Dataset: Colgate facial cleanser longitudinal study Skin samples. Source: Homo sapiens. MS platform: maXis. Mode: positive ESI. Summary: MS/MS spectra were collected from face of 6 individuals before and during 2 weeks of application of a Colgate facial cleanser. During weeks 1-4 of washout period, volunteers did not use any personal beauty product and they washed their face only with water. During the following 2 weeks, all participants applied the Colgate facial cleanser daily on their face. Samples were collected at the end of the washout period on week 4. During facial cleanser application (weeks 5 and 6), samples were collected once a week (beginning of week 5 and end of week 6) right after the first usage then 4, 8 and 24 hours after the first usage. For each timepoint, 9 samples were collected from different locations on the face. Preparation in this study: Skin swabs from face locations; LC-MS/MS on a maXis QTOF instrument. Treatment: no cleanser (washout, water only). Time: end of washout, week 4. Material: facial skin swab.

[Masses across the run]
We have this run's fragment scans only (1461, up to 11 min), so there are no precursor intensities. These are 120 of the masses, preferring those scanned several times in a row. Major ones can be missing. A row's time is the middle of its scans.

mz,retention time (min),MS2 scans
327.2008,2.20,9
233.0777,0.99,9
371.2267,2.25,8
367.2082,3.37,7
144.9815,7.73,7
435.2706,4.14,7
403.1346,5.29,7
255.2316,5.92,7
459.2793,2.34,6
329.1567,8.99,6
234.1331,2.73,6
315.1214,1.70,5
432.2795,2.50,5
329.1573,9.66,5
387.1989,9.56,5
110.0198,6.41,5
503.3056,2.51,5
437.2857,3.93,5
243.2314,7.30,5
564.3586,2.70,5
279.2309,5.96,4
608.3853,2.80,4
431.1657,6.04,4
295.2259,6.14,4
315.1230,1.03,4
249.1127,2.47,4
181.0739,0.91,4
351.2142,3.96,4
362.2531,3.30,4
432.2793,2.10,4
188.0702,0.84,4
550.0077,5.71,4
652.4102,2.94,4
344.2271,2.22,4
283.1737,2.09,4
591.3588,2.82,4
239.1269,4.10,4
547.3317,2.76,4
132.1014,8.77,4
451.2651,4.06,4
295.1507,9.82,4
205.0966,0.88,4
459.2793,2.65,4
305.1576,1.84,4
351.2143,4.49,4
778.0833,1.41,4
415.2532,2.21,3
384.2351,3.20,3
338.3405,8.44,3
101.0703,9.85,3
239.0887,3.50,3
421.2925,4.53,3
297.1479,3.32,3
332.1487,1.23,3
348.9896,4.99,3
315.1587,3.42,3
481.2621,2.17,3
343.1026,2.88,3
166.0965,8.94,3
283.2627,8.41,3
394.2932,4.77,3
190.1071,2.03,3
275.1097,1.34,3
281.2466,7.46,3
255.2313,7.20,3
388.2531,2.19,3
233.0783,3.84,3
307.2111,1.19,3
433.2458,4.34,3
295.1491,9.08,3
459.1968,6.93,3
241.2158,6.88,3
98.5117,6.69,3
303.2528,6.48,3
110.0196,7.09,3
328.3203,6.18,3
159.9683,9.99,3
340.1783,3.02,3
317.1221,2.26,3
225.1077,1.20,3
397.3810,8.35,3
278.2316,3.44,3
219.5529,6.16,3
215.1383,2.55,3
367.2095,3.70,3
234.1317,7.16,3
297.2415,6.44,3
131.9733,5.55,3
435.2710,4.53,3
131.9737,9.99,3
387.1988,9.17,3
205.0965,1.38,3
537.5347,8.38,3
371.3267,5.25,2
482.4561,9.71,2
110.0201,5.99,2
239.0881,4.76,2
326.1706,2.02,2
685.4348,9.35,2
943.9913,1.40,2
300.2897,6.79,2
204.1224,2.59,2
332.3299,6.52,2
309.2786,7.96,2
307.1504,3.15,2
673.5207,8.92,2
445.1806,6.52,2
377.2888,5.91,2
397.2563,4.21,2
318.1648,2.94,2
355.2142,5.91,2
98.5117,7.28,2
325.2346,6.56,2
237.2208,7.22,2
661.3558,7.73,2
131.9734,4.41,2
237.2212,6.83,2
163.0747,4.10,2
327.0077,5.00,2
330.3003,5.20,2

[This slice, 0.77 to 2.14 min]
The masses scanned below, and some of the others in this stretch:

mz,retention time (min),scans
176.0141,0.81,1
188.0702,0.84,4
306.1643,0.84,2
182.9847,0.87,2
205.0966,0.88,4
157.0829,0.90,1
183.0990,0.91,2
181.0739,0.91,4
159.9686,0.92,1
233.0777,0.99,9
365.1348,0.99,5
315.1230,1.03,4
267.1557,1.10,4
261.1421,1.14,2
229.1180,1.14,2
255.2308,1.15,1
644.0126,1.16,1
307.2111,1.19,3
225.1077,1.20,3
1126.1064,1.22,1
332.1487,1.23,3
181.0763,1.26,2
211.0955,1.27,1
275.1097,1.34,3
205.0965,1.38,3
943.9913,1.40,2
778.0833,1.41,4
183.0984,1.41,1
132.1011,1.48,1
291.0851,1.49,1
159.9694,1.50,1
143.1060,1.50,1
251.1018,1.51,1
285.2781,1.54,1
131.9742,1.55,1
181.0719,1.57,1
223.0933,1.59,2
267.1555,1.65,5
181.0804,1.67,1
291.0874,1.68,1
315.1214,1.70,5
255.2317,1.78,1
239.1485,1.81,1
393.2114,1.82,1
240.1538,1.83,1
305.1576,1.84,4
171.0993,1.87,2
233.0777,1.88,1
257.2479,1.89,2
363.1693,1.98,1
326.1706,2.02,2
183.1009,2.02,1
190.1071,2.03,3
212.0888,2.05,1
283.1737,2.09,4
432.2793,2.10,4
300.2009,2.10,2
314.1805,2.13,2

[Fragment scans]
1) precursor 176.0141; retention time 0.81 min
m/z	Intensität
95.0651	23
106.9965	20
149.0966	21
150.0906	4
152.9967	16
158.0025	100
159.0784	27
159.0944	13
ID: Mass differences fit H2O to 158.0025.

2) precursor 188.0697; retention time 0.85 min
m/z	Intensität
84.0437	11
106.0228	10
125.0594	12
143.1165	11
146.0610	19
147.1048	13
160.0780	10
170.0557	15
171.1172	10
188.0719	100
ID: Ion formula C11H10NO2+; adduct and structure open.

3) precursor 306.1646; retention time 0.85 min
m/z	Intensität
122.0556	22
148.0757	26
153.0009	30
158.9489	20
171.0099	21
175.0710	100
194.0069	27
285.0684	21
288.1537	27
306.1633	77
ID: Likely formula C12H23N3O6 ([M+H]+, ion C12H24N3O6+). This scan alone may not settle the call.
Chance of each structure for C12H23N3O6 [M+H]+: Ser-Ser-Leu, CC(C)CC(NC(=O)C(CO)NC(=O)C(N)CO)C(=O)O: 14%; Ser-Ser-Ile, CCC(C)C(NC(=O)C(CO)NC(=O)C(N)CO)C(=O)O: 11%; not listed: 75%
Peaks: 306.1633 = precursor; 288.1537 = C12H22N3O5+ (loss of H2O); 175.0710 = C6H11N2O4+ (loss of C6H13NO2); 148.0757 = C9H10NO+

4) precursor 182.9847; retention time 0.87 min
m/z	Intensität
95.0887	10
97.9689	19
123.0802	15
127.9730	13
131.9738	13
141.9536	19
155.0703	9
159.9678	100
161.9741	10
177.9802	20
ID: Reads as inorganic or metal-containing ion.

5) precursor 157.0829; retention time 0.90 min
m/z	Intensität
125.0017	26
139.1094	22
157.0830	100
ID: Best ion formula, uncertain: C6H14NaO3+. Another ion of the same compound would help confirm this.

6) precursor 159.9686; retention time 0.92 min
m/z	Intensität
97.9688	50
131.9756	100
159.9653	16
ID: Best ion formula, uncertain: C4H2NO4S+. This scan alone may not settle the call.
Peaks: 131.9756 = C3H2NO3S+ (loss of CO); 97.9688 = C3NOS+ (loss of CH2O3)

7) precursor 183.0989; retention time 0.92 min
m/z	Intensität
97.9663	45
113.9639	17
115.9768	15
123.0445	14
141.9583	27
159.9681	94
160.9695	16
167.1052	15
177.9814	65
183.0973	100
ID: Reads as inorganic or metal-containing ion.

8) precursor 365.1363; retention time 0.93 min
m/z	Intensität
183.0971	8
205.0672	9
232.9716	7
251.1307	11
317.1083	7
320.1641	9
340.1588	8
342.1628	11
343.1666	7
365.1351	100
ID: Best ion formula, uncertain: C20H22NaO5+. Another ion of the same compound would help confirm this.

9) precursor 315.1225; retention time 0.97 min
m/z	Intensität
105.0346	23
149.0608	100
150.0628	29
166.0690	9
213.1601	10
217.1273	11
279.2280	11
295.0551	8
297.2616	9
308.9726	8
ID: [M+H]+ of C18H18O5; a weak lead is Diethylene glycol dibenzoate, O=C(OCCOCCOC(=O)c1ccccc1)c1ccccc1 or something close to it. This scan alone may not settle the call.
Chance of each structure for C18H18O5 [M+H]+: Diethylene glycol dibenzoate, O=C(OCCOCCOC(=O)c1ccccc1)c1ccccc1: 34%; not listed: 66%
Peaks: 149.0608 = C9H9O2+ (loss of C9H10O3); 105.0346 = C7H5O+

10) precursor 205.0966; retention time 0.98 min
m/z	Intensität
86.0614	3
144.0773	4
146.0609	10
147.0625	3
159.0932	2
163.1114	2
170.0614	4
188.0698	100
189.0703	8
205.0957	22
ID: Likely Tryptophan, NC(Cc1c[nH]c2ccccc12)C(=O)O (C11H12N2O2, [M+H]+). This scan alone may not settle the call.
Chance of each structure for C11H12N2O2 [M+H]+: Tryptophan, NC(Cc1c[nH]c2ccccc12)C(=O)O: 70%; not listed: 30%
Peaks: 205.0957 = precursor; 188.0698 = C11H10NO2+ (loss of NH3); 146.0609 = C9H8NO+ (loss of C2H5NO)

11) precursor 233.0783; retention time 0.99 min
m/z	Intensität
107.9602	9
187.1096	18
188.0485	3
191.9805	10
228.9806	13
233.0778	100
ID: Best ion formula, uncertain: C11H14NaO4+. This scan alone may not settle the call.

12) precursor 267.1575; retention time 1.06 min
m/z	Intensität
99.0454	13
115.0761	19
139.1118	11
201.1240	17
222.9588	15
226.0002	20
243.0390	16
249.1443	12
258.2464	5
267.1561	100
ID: Best ion formula, uncertain: C13H24NaO4+. This scan alone may not settle the call.

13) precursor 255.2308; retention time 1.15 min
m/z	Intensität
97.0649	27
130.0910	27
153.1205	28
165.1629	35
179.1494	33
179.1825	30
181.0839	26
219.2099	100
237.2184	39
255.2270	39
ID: [M+H]+ of C16H30O2; a weak lead is 5-hexadecanolide, CCCCCCCCCCCC1CCCC(=O)O1 or something close to it.

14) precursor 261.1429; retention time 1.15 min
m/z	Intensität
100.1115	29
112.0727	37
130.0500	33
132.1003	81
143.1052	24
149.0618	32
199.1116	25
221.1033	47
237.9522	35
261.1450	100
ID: Ion formula C11H21N2O5+; adduct and structure open. This scan alone may not settle the call.

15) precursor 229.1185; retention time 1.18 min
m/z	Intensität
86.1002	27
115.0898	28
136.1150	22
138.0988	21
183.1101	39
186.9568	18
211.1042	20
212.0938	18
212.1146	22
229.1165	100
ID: Ion formula C10H17N2O4+; adduct and structure open. This scan alone may not settle the call.

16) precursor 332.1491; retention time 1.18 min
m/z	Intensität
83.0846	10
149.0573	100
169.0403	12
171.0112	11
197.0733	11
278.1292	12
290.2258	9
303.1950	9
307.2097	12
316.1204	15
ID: Best ion formula, uncertain: C18H22NO5+. Much of the strong signal is not assigned to this ion.

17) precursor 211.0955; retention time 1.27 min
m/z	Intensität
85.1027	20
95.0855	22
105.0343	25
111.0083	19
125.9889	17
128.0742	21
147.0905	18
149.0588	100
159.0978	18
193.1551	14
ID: Likely 2-(2-Hydroxyethoxy)ethyl benzoate, O=C(OCCOCCO)c1ccccc1 (C11H14O4, [M+H]+).
Chance of each structure for C11H14O4 [M+H]+: 2-(2-Hydroxyethoxy)ethyl benzoate, O=C(OCCOCCO)c1ccccc1: 70%; not listed: 30%
Peaks: 149.0588 = C9H9O2+ (*CCOC(=O)c1ccccc1); 111.0083 = C5H3O3+ (loss of C6H12O); 105.0343 = C7H5O+ benzoyl; 95.0855 = C7H11+ (loss of C4H4O4)

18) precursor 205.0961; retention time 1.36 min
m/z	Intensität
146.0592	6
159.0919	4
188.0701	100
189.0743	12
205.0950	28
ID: Likely Tryptophan, NC(Cc1c[nH]c2ccccc12)C(=O)O (C11H12N2O2, [M+H]+). Likely class: Indoles and derivatives.
Chance of each structure for C11H12N2O2 [M+H]+: Tryptophan, NC(Cc1c[nH]c2ccccc12)C(=O)O: 78%; not listed: 22%
Peaks: 205.0950 = precursor; 188.0701 = C11H10NO2+ (loss of NH3); 146.0592 = C9H8NO+ (loss of C2H5NO)

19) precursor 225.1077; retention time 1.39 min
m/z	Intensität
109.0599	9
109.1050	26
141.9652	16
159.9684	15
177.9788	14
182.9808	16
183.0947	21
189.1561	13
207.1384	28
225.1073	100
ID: Best ion formula, uncertain: C10H18NaO4+. This scan alone may not settle the call. Much of the strong signal is not assigned to this ion.

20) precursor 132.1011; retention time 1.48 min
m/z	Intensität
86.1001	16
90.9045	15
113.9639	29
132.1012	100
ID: Ion formula C6H14NO2+; adduct and structure open.

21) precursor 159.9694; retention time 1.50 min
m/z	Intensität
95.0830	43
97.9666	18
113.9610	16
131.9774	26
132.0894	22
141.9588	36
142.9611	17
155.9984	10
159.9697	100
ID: Reads as inorganic or metal-containing ion.

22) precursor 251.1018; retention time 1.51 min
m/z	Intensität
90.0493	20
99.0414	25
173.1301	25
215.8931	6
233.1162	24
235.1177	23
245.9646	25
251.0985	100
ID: Best ion formula, uncertain: C10H16N2NaO4+. This scan alone may not settle the call.

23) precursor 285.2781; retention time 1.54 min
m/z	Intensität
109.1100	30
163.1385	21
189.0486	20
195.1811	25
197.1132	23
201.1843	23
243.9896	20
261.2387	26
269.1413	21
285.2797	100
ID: Best ion formula, uncertain: C18H37O2+. Much of the strong signal is not assigned to this ion.

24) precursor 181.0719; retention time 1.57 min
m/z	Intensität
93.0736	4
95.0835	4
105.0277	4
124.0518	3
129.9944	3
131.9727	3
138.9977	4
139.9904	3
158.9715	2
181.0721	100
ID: Best ion formula, uncertain: C7H9N4O2+. This scan alone may not settle the call.

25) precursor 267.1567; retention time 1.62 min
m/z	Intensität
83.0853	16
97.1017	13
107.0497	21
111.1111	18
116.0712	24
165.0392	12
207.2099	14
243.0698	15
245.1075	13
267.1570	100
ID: Best ion formula, uncertain: C15H23O4+. This scan alone may not settle the call.

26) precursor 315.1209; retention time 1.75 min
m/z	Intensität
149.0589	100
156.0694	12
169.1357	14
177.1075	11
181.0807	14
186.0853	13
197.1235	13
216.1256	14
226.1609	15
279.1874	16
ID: Best ion formula, uncertain: C18H19O5+. This scan alone may not settle the call. Much of the strong signal is not assigned to this ion.

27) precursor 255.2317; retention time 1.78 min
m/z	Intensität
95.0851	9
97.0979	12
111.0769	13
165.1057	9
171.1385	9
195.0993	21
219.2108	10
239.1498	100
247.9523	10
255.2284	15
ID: Ion formula C16H31O2+; adduct and structure open. This scan alone may not settle the call. Much of the strong signal is not assigned to this ion.

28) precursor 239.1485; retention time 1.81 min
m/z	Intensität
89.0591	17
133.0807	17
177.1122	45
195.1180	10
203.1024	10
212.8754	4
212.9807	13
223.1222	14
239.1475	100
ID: Tentatively pentaethylene glycol, OCCOCCOCCOCCOCCO (C10H22O6, [M+H]+).

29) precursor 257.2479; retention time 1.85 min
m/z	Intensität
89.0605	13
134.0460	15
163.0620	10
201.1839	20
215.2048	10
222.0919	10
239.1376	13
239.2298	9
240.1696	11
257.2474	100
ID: Best ion formula, uncertain: C16H33O2+.

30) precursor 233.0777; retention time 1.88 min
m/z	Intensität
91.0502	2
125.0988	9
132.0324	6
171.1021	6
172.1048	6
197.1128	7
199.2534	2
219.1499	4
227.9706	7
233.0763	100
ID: Best ion formula, uncertain: C11H14NaO4+. This scan alone may not settle the call.

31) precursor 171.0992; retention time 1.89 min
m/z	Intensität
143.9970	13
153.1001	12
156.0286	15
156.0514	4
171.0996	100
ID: Best ion formula, uncertain: C7H16NaO3+. This scan alone may not settle the call.

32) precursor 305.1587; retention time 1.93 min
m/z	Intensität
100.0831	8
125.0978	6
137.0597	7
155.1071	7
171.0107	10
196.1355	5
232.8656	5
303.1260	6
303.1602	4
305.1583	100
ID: Ion formula C12H26NaO7+; adduct and structure open. Another ion of the same compound would help confirm this.

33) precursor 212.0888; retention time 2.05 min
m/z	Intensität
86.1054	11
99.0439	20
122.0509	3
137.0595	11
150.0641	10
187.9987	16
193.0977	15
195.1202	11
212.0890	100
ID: Best ion formula, uncertain: C8H15NNaO4+. This scan alone may not settle the call.

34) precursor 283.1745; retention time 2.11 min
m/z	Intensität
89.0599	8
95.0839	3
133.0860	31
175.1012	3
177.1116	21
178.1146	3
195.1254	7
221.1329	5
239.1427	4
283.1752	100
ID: Tentatively Hexaethylene glycol, OCCOCCOCCOCCOCCOCCO (C12H26O7, [M+H]+).
Chance of each structure for C12H26O7 [M+H]+: Hexaethylene glycol, OCCOCCOCCOCCOCCOCCO: 57%; not listed: 43%
Peaks: 283.1752 = precursor; 177.1116 = C8H17O4+ (loss of C4H10O3); 133.0860 = C6H13O3+ (loss of C6H14O4); 89.0599 = C4H9O2+ (loss of C8H18O5)

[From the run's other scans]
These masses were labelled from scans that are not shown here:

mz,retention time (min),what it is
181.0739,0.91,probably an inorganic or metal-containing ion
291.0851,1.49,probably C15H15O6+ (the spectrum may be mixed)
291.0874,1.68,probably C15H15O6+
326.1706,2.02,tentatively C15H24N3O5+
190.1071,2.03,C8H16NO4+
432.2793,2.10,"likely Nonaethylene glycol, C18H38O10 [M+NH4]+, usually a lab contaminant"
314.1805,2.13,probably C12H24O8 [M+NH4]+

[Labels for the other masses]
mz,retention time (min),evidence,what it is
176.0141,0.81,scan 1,unlabelled
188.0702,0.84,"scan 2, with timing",probably [M+H-NH3]+ of the molecule that gives 205.0966 (likely Tryptophan)
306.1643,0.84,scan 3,probably C12H23N3O6 [M+H]+
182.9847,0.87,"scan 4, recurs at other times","probably an inorganic or metal-containing ion (perhaps background, or a peak's tail)"
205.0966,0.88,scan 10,"likely Tryptophan, C11H12N2O2 [M+H]+"
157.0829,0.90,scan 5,tentatively C6H14NaO3+
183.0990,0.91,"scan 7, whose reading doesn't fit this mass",unlabelled
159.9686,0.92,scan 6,tentatively C4H2NO4S+
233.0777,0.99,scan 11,tentatively C11H14NaO4+
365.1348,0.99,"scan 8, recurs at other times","tentatively C20H22NaO5+ (perhaps background, or a peak's tail)"
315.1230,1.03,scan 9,"tentatively Diethylene glycol dibenzoate or an isomer, C18H18O5 [M+H]+, usually a lab contaminant"
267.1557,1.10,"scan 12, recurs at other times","tentatively C13H24NaO4+ (perhaps background, or a peak's tail)"
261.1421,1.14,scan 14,probably C11H21N2O5+
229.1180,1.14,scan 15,probably C10H17N2O4+
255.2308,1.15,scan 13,"tentatively 5-hexadecanolide or an isomer, C16H30O2 [M+H]+"
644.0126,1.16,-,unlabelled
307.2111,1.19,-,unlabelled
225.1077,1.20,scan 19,tentatively C10H18NaO4+ (the spectrum may be mixed)
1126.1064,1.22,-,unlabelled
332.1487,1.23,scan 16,tentatively C18H22NO5+ (the spectrum may be mixed)
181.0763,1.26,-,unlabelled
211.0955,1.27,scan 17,"likely 2-(2-Hydroxyethoxy)ethyl benzoate, C11H14O4 [M+H]+, usually a lab contaminant"
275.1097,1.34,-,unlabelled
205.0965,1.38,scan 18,"likely Tryptophan, C11H12N2O2 [M+H]+"
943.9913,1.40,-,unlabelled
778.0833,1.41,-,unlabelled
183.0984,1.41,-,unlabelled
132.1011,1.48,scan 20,probably C6H14NO2+
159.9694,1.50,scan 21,probably an inorganic or metal-containing ion
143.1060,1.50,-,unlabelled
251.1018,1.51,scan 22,tentatively C10H16N2NaO4+
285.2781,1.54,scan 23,tentatively C18H37O2+ (the spectrum may be mixed)
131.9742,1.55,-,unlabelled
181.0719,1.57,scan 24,tentatively C7H9N4O2+
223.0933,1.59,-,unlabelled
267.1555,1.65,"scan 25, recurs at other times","tentatively C15H23O4+ (perhaps background, or a peak's tail)"
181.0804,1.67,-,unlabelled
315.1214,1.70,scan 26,tentatively C18H19O5+ (the spectrum may be mixed)
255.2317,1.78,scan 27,probably C16H31O2+ (the spectrum may be mixed)
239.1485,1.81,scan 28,"tentatively pentaethylene glycol, C10H22O6 [M+H]+, usually a lab contaminant"
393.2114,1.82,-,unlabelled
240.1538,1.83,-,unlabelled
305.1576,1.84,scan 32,probably C12H26NaO7+
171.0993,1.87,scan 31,tentatively C7H16NaO3+
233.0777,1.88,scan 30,tentatively C11H14NaO4+
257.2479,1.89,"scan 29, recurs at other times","tentatively C16H33O2+ (perhaps background, or a peak's tail)"
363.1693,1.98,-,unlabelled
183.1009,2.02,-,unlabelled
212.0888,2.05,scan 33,tentatively C8H15NNaO4+
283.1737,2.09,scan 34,"tentatively Hexaethylene glycol, C12H26O7 [M+H]+, usually a lab contaminant"
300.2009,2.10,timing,"probably [M+NH4]+ of the molecule that gives 283.1737 (tentatively Hexaethylene glycol), usually a lab contaminant"

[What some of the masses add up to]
- At 0.88 min, 2 masses probably come from one molecule, likely Tryptophan (C11H12N2O2): 205.0966 [M+H]+ and 188.0702 [M+H-NH3]+.
- At 2.09 min, 2 masses probably come from one molecule, tentatively Hexaethylene glycol (C12H26O7), usually a lab contaminant: 283.1737 [M+H]+ and 300.2009 [M+NH4]+.